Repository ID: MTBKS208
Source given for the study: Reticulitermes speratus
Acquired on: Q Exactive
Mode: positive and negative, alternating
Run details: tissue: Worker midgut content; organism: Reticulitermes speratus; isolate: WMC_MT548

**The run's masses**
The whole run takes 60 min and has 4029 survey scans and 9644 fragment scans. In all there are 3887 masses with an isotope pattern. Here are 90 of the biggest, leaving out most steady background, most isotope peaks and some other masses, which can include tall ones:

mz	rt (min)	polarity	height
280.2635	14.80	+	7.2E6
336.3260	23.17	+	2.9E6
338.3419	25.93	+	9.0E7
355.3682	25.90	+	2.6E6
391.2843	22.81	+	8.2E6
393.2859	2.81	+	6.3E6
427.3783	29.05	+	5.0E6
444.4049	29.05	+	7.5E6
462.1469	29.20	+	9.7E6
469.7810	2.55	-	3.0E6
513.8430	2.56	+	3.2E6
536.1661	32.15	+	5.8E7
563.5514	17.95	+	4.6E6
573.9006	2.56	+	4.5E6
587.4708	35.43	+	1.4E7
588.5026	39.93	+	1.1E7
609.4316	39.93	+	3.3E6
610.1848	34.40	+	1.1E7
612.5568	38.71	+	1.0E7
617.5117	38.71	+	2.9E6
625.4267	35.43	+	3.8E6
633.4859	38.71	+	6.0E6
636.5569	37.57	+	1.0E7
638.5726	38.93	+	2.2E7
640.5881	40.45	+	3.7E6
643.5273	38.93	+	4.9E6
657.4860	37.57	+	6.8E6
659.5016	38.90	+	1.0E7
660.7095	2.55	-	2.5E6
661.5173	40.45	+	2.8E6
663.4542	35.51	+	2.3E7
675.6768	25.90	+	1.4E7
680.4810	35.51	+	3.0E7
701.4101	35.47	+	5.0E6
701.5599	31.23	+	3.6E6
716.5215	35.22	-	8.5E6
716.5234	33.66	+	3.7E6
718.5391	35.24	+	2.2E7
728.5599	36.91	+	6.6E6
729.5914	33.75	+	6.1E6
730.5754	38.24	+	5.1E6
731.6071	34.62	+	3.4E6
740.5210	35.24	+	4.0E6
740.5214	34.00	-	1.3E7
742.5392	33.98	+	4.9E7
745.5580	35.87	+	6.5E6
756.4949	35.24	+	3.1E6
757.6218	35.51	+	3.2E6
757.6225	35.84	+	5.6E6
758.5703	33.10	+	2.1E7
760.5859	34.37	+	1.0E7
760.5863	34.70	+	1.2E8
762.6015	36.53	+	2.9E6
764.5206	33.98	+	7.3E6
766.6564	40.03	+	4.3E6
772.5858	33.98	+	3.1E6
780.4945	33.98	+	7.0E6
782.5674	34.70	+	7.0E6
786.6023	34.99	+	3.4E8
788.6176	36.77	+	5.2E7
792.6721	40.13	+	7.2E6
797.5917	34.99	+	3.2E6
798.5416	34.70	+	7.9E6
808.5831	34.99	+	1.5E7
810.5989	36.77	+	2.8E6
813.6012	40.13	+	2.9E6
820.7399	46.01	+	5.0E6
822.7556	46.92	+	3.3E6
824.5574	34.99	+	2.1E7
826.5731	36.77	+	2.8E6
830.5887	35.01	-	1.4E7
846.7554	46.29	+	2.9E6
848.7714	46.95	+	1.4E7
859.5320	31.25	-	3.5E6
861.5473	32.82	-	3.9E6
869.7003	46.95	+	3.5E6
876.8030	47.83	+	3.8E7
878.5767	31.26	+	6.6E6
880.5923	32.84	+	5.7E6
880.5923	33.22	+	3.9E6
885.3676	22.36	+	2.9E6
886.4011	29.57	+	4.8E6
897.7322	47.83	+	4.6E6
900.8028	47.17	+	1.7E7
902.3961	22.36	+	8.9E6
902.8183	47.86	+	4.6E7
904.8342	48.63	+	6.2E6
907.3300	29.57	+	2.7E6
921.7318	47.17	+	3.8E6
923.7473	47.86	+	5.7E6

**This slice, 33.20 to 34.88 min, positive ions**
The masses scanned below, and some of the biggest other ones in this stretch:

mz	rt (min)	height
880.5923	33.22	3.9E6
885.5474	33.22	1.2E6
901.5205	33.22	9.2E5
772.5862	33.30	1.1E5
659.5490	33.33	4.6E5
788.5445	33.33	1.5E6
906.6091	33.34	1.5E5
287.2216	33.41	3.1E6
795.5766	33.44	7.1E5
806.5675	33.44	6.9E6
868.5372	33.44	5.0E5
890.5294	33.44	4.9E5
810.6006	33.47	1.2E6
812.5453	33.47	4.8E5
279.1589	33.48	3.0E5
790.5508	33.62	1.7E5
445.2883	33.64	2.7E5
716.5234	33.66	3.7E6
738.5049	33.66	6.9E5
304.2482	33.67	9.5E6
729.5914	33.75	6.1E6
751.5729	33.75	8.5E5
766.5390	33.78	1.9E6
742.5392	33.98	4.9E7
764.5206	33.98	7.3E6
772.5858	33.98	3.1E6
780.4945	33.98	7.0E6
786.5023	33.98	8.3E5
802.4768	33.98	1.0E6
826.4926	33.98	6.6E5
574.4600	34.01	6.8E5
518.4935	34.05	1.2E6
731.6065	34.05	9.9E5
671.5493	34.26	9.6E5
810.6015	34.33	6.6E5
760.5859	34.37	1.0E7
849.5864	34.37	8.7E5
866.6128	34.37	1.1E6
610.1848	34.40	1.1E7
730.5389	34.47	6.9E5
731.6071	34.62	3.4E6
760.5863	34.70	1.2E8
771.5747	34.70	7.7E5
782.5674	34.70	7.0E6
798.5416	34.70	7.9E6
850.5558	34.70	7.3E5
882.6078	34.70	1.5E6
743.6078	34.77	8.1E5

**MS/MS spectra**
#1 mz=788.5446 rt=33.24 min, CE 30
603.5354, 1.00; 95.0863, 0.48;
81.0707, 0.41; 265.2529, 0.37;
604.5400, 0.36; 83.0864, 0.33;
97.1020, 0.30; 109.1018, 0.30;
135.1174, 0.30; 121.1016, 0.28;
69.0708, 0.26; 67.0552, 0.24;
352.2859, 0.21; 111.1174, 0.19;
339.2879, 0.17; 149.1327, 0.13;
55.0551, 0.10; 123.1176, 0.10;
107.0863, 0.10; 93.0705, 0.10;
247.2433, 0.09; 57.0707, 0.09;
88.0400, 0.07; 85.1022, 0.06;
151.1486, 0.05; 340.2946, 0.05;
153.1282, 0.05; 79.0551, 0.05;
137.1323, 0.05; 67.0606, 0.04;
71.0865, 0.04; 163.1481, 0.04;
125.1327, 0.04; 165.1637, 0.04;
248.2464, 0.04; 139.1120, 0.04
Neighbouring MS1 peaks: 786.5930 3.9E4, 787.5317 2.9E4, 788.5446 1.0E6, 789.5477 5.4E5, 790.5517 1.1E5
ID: PS 36:2, C42H78NO10P, [M+H]+; phosphatidylserine by its class-specific fragments.
Peak assignments:
603.5354 C39H71O4+
352.2859 C21H38NO3+
265.2529 C18H33O+
247.2433 C18H31+
165.1637 C12H21+
163.1481 C12H19+
153.1282 C10H17O+
151.1486 C11H19+
149.1327 C11H17+
137.1323 C10H17+
135.1174 C10H15+
125.1327 C9H17+
123.1176 C9H15+
121.1016 C9H13+
111.1174 C8H15+
109.1018 C8H13+
107.0863 C8H11+
97.1020 C7H13+
95.0863 C7H11+
93.0705 C7H9+
88.0400 C3H6NO2+
85.1022 C6H13+
83.0864 C6H11+
81.0707 C6H9+
79.0551 C6H7+
71.0865 C5H11+
69.0708 C5H9+
67.0552 C5H7+
57.0707 C4H9+
55.0551 C4H7+

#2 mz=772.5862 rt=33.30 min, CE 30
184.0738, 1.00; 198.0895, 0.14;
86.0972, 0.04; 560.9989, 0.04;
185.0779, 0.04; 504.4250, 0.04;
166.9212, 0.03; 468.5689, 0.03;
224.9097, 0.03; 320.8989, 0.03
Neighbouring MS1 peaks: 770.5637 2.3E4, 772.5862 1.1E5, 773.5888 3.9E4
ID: The ion is C43H83NO8P+. Class: Glycerophospholipids.
Peak assignments:
198.0895 C6H17NO4P+
184.0738 C5H15NO4P+
86.0972 C5H12N+

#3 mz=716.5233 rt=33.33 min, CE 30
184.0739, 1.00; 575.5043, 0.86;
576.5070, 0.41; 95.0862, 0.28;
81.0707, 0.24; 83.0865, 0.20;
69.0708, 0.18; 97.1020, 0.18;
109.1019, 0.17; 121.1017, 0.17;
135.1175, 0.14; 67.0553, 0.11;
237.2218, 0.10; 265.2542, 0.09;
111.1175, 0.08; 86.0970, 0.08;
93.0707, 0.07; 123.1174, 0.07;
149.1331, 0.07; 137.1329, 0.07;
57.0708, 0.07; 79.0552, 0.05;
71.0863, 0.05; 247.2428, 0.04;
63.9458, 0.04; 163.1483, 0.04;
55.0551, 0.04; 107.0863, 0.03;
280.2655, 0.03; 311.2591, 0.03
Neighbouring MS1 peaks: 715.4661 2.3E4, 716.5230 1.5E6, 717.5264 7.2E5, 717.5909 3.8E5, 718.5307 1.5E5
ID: The ion is C39H75NO8P+.
Peak assignments:
575.5043 C37H67O4+
265.2542 C18H33O+
237.2218 C16H29O+
184.0739 C5H15NO4P+
149.1331 C11H17+
137.1329 C10H17+
135.1175 C10H15+
123.1174 C9H15+
121.1017 C9H13+
111.1175 C8H15+
109.1019 C8H13+
97.1020 C7H13+
95.0862 C7H11+
93.0707 C7H9+
86.0970 C5H12N+
83.0865 C6H11+
81.0707 C6H9+
79.0552 C6H7+
71.0863 C5H11+
69.0708 C5H9+
67.0553 C5H7+
57.0708 C4H9+

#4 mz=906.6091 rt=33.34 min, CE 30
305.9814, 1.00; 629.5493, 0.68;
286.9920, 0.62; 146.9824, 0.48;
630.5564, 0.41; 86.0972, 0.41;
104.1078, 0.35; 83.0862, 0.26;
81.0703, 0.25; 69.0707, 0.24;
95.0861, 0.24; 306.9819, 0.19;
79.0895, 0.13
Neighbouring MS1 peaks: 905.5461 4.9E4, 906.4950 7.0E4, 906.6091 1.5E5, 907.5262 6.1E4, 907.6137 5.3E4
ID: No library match. No formula scored well.

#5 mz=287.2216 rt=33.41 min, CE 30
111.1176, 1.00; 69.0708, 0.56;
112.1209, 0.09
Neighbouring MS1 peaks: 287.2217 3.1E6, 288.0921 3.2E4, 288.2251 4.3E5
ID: Best structure, with high confidence: 2,2,4-Trimethyl-1,3-pentadienol diisobutyrate, CC(C)C(=O)OCC(C)(C)C(OC(=O)C(C)C)C(C)C (C16H30O4, [M+H]+). Class: Carboxylic acids and derivatives.
Candidates for C16H30O4 [M+H]+, with the chance of each:
2,2,4-Trimethyl-1,3-pentadienol diisobutyrate, CC(C)C(=O)OCC(C)(C)C(OC(=O)C(C)C)C(C)C 93%
none of these 7%
Peak assignments:
111.1176 C8H15+
69.0708 C5H9+

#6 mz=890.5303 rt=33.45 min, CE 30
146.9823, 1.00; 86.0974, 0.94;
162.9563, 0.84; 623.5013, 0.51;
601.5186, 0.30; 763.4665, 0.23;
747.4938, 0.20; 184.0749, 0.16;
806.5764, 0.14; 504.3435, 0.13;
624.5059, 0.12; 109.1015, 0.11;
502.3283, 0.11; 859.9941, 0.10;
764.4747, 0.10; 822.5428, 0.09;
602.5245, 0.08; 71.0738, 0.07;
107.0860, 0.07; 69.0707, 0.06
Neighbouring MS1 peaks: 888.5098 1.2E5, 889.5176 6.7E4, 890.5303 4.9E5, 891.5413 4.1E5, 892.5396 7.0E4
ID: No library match. No formula scored well.

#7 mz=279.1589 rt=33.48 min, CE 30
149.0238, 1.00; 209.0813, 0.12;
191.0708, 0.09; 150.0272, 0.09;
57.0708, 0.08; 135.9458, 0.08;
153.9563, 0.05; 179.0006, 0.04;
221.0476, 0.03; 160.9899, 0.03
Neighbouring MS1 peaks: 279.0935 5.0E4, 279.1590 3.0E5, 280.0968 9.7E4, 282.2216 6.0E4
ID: Ion C16H23O4+, likely [M+H]+ of C16H22O4; structure open. Class: Benzene and substituted derivatives.
Peak assignments:
209.0813 C11H13O4+
191.0708 C11H11O3+
149.0238 C8H5O3+
57.0708 C4H9+

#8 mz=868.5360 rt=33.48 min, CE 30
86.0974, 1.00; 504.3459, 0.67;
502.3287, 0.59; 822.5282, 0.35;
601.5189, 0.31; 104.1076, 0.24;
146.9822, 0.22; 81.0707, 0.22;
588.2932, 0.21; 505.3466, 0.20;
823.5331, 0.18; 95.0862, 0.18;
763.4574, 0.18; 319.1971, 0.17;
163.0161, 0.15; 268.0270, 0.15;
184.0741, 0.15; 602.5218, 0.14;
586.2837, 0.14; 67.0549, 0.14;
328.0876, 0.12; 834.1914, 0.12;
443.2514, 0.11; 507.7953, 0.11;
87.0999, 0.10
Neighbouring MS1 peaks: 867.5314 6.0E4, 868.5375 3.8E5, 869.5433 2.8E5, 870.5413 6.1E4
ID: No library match. No formula scored well.

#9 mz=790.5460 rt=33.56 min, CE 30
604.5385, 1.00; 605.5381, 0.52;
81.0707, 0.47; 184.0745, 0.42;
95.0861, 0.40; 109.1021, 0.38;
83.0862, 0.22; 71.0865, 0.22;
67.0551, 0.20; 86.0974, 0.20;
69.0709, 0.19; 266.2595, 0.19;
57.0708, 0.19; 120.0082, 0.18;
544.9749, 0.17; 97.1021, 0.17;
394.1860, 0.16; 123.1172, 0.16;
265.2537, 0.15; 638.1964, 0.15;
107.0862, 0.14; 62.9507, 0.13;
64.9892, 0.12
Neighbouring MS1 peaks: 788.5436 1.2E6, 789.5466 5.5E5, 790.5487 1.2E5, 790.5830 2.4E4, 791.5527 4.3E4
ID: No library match. No formula scored well.

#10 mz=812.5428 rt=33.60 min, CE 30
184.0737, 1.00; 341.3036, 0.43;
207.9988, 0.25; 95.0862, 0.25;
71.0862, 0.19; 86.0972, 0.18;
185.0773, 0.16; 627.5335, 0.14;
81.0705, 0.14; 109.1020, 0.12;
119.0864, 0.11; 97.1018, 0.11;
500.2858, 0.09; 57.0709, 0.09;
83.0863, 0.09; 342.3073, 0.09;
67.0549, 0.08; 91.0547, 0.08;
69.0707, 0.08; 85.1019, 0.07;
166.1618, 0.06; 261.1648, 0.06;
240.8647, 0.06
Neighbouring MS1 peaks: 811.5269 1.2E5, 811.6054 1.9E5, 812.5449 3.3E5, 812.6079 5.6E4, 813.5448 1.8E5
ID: Probably PS 38:4, C44H78NO10P, as [M+H]+.
Peak assignments:
261.1648 C20H21+
184.0737 C5H15NO4P+
119.0864 C9H11+
109.1020 C8H13+
97.1018 C7H13+
95.0862 C7H11+
91.0547 C7H7+
86.0972 C5H12N+
85.1019 C6H13+
83.0863 C6H11+
81.0705 C6H9+
71.0862 C5H11+
69.0707 C5H9+
67.0549 C5H7+
57.0709 C4H9+

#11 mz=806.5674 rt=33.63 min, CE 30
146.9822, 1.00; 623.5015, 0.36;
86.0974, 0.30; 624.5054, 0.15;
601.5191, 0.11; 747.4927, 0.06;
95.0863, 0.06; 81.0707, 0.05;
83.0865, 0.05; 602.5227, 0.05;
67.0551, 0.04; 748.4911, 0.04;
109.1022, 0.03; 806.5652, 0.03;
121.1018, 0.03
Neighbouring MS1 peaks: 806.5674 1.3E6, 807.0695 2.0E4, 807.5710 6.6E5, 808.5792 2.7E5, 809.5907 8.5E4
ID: Ion C44H82NNaO8P+, likely [M+Na]+ of C44H82NO8P; structure open. Class: Glycerophospholipids.
Peak assignments:
806.5652 C44H82NNaO8P+ precursor
146.9822 C2H5NaO4P+
95.0863 C7H11+
86.0974 C5H12N+
83.0865 C6H11+
81.0707 C6H9+

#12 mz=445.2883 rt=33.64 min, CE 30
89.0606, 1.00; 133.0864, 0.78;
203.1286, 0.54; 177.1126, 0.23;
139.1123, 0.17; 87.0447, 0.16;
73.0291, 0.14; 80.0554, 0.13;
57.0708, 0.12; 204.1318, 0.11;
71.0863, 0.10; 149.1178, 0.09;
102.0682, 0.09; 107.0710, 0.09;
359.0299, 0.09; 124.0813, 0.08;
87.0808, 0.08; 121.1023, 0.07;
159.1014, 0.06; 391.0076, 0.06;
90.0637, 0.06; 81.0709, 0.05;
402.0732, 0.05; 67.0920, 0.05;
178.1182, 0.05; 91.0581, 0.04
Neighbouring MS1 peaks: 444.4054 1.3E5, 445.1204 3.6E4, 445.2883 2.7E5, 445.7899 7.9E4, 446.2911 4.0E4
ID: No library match. No formula scored well.

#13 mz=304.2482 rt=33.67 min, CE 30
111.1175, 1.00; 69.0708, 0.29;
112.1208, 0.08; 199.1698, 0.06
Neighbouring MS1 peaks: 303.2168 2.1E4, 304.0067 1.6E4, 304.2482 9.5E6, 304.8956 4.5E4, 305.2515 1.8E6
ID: Likely 2,2,4-Trimethyl-1,3-pentadienol diisobutyrate, CC(C)C(=O)OCC(C)(C)C(OC(=O)C(C)C)C(C)C (C16H30O4, [M+NH4]+). Class: Carboxylic acids and derivatives.
Candidates for C16H30O4 [M+NH4]+, with the chance of each:
2,2,4-Trimethyl-1,3-pentadienol diisobutyrate, CC(C)C(=O)OCC(C)(C)C(OC(=O)C(C)C)C(C)C 87%
(3-butanoyloxy-2,2,4-trimethylpentyl) butanoate, CCCC(=O)OCC(C)(C)C(OC(=O)CCC)C(C)C 4%
none of these 9%
Peak assignments:
199.1698 C12H23O2+
111.1175 C8H15+
69.0708 C5H9+

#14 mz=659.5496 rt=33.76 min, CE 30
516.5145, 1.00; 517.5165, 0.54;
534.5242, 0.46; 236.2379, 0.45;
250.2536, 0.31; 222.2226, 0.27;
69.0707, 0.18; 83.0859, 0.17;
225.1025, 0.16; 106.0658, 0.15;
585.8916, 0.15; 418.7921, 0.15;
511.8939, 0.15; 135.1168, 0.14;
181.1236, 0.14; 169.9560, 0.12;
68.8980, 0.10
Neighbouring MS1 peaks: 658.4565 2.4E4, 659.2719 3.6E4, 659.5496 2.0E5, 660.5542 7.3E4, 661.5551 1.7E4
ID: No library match. No formula scored well.

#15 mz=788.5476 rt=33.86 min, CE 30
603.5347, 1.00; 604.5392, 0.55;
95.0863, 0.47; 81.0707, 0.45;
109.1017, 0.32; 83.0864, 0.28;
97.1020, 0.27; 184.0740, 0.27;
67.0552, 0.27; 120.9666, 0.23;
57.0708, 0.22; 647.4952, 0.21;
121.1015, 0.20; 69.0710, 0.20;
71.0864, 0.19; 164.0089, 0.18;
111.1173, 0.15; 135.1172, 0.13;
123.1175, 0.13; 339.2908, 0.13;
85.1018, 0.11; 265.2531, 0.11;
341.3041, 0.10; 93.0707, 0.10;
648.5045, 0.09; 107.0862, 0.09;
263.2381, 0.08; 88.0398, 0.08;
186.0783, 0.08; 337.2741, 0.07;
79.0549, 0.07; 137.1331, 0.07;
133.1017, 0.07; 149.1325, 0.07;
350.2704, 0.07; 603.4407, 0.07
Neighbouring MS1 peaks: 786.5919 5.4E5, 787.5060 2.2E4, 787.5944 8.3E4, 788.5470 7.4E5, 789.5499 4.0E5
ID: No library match. No formula scored well.

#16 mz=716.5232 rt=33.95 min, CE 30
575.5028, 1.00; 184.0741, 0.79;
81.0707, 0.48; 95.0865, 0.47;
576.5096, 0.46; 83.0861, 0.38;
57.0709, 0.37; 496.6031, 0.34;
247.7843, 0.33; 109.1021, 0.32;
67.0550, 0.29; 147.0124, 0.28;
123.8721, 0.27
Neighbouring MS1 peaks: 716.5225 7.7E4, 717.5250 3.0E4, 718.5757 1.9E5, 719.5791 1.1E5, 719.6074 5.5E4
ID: The ion is C39H75NO8P+.
Peak assignments:
184.0741 C5H15NO4P+
109.1021 C8H13+
95.0865 C7H11+
83.0861 C6H11+
81.0707 C6H9+
67.0550 C5H7+
57.0709 C4H9+

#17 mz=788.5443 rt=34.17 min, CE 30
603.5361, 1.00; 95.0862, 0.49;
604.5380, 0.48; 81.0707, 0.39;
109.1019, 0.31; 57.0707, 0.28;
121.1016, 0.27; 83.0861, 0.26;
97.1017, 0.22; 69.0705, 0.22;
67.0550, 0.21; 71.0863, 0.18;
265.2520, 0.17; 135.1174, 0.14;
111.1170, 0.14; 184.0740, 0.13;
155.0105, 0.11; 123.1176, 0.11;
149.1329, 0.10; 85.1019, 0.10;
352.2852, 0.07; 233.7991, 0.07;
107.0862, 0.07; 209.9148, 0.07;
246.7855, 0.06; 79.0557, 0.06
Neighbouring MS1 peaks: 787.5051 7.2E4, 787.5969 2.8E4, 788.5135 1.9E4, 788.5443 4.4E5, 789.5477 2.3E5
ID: phosphatidylserine; PS 36:2; C42H78NO10P; [M+H]+.
Peak assignments:
603.5361 C39H71O4+
352.2852 C21H38NO3+
155.0105 C3H8O5P+
149.1329 C11H17+
135.1174 C10H15+
123.1176 C9H15+
121.1016 C9H13+
111.1170 C8H15+
109.1019 C8H13+
107.0862 C8H11+
97.1017 C7H13+
95.0862 C7H11+
85.1019 C6H13+
83.0861 C6H11+
81.0707 C6H9+
71.0863 C5H11+
69.0705 C5H9+
67.0550 C5H7+
57.0707 C4H9+

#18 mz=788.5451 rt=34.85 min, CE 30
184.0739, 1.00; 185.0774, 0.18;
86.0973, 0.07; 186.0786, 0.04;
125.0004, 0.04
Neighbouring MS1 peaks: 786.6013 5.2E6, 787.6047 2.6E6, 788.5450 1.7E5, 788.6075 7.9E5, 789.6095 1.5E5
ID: Probably PS 36:2, C42H78NO10P, as [M+H]+. The spectrum may be mixed.
Peak assignments:
184.0739 C5H15NO4P+
86.0973 C5H12N+

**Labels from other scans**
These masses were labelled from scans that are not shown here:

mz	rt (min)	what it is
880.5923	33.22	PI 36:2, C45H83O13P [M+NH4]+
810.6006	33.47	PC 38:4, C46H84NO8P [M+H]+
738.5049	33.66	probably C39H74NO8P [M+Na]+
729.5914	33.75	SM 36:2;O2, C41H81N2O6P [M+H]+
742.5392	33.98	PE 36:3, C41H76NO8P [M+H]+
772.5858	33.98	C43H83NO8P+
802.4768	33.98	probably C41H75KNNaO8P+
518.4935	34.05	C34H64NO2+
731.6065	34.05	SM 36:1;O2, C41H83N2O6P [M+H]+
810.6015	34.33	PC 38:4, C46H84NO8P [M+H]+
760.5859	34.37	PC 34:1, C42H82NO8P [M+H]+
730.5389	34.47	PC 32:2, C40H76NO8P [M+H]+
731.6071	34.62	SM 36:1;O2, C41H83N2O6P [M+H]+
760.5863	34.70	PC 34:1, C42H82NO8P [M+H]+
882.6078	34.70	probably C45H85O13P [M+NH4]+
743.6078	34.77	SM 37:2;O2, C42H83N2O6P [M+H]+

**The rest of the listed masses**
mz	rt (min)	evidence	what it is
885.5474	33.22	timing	probably [M+Na]+ of the molecule that gives 880.5923 (PI 36:2)
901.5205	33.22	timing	probably [M+K]+ of the molecule that gives 880.5923 (PI 36:2)
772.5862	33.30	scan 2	C43H83NO8P+
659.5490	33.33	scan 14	no label
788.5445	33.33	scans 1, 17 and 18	PS 36:2, C42H78NO10P [M+H]+
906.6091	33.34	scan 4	no label
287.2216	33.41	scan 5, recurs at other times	2,2,4-Trimethyl-1,3-pentadienol diisobutyrate, C16H30O4 [M+H]+, usually a lab contaminant (perhaps background, or a peak's tail)
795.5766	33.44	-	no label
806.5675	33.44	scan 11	probably C44H82NO8P [M+Na]+
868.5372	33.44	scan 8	no label
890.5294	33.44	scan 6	no label
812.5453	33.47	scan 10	likely PS 38:4, C44H78NO10P [M+H]+
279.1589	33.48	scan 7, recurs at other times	probably C16H22O4 [M+H]+ (perhaps background, or a peak's tail)
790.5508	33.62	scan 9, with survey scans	probably an isotope peak of 788.5445
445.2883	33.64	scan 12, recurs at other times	no label (perhaps background, or a peak's tail)
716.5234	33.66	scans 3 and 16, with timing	probably [M+H]+ of the molecule that gives 738.5049 (C39H74NO8P)
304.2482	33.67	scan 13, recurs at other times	likely 2,2,4-Trimethyl-1,3-pentadienol diisobutyrate, C16H30O4 [M+NH4]+, usually a lab contaminant (perhaps background, or a peak's tail)
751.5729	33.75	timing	probably [M+Na]+ of the molecule that gives 729.5914 (SM 36:2;O2)
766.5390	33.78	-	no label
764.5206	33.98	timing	probably [M+Na]+ of the molecule that gives 742.5392 (PE 36:3)
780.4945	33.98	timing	probably [M+K]+ of the molecule that gives 742.5392 (PE 36:3)
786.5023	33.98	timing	probably [M+2Na-H]+ of the molecule that gives 742.5392 (PE 36:3)
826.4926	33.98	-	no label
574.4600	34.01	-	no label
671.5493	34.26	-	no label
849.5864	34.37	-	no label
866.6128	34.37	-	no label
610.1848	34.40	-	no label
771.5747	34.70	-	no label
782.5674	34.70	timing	probably [M+Na]+ of the molecule that gives 760.5863 (PC 34:1)
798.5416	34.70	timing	probably [M+K]+ of the molecule that gives 760.5863 (PC 34:1)
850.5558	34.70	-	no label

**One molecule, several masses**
- At 33.22 min, 3 masses probably come from one molecule, PI 36:2 (C45H83O13P): 880.5923 [M+NH4]+, 885.5474 [M+Na]+ and 901.5205 [M+K]+.
- At 33.66 min, 2 masses probably come from one molecule, C39H74NO8P: 738.5049 [M+Na]+ and 716.5234 [M+H]+.
- At 33.75 min, 2 masses probably come from one molecule, SM 36:2;O2 (C41H81N2O6P): 729.5914 [M+H]+ and 751.5729 [M+Na]+.
- At 33.98 min, 4 masses probably come from one molecule, PE 36:3 (C41H76NO8P): 742.5392 [M+H]+, 764.5206 [M+Na]+, 780.4945 [M+K]+ and 786.5023 [M+2Na-H]+.
- At 34.70 min, 3 masses probably come from one molecule, PC 34:1 (C42H82NO8P): 760.5863 [M+H]+, 782.5674 [M+Na]+ and 798.5416 [M+K]+.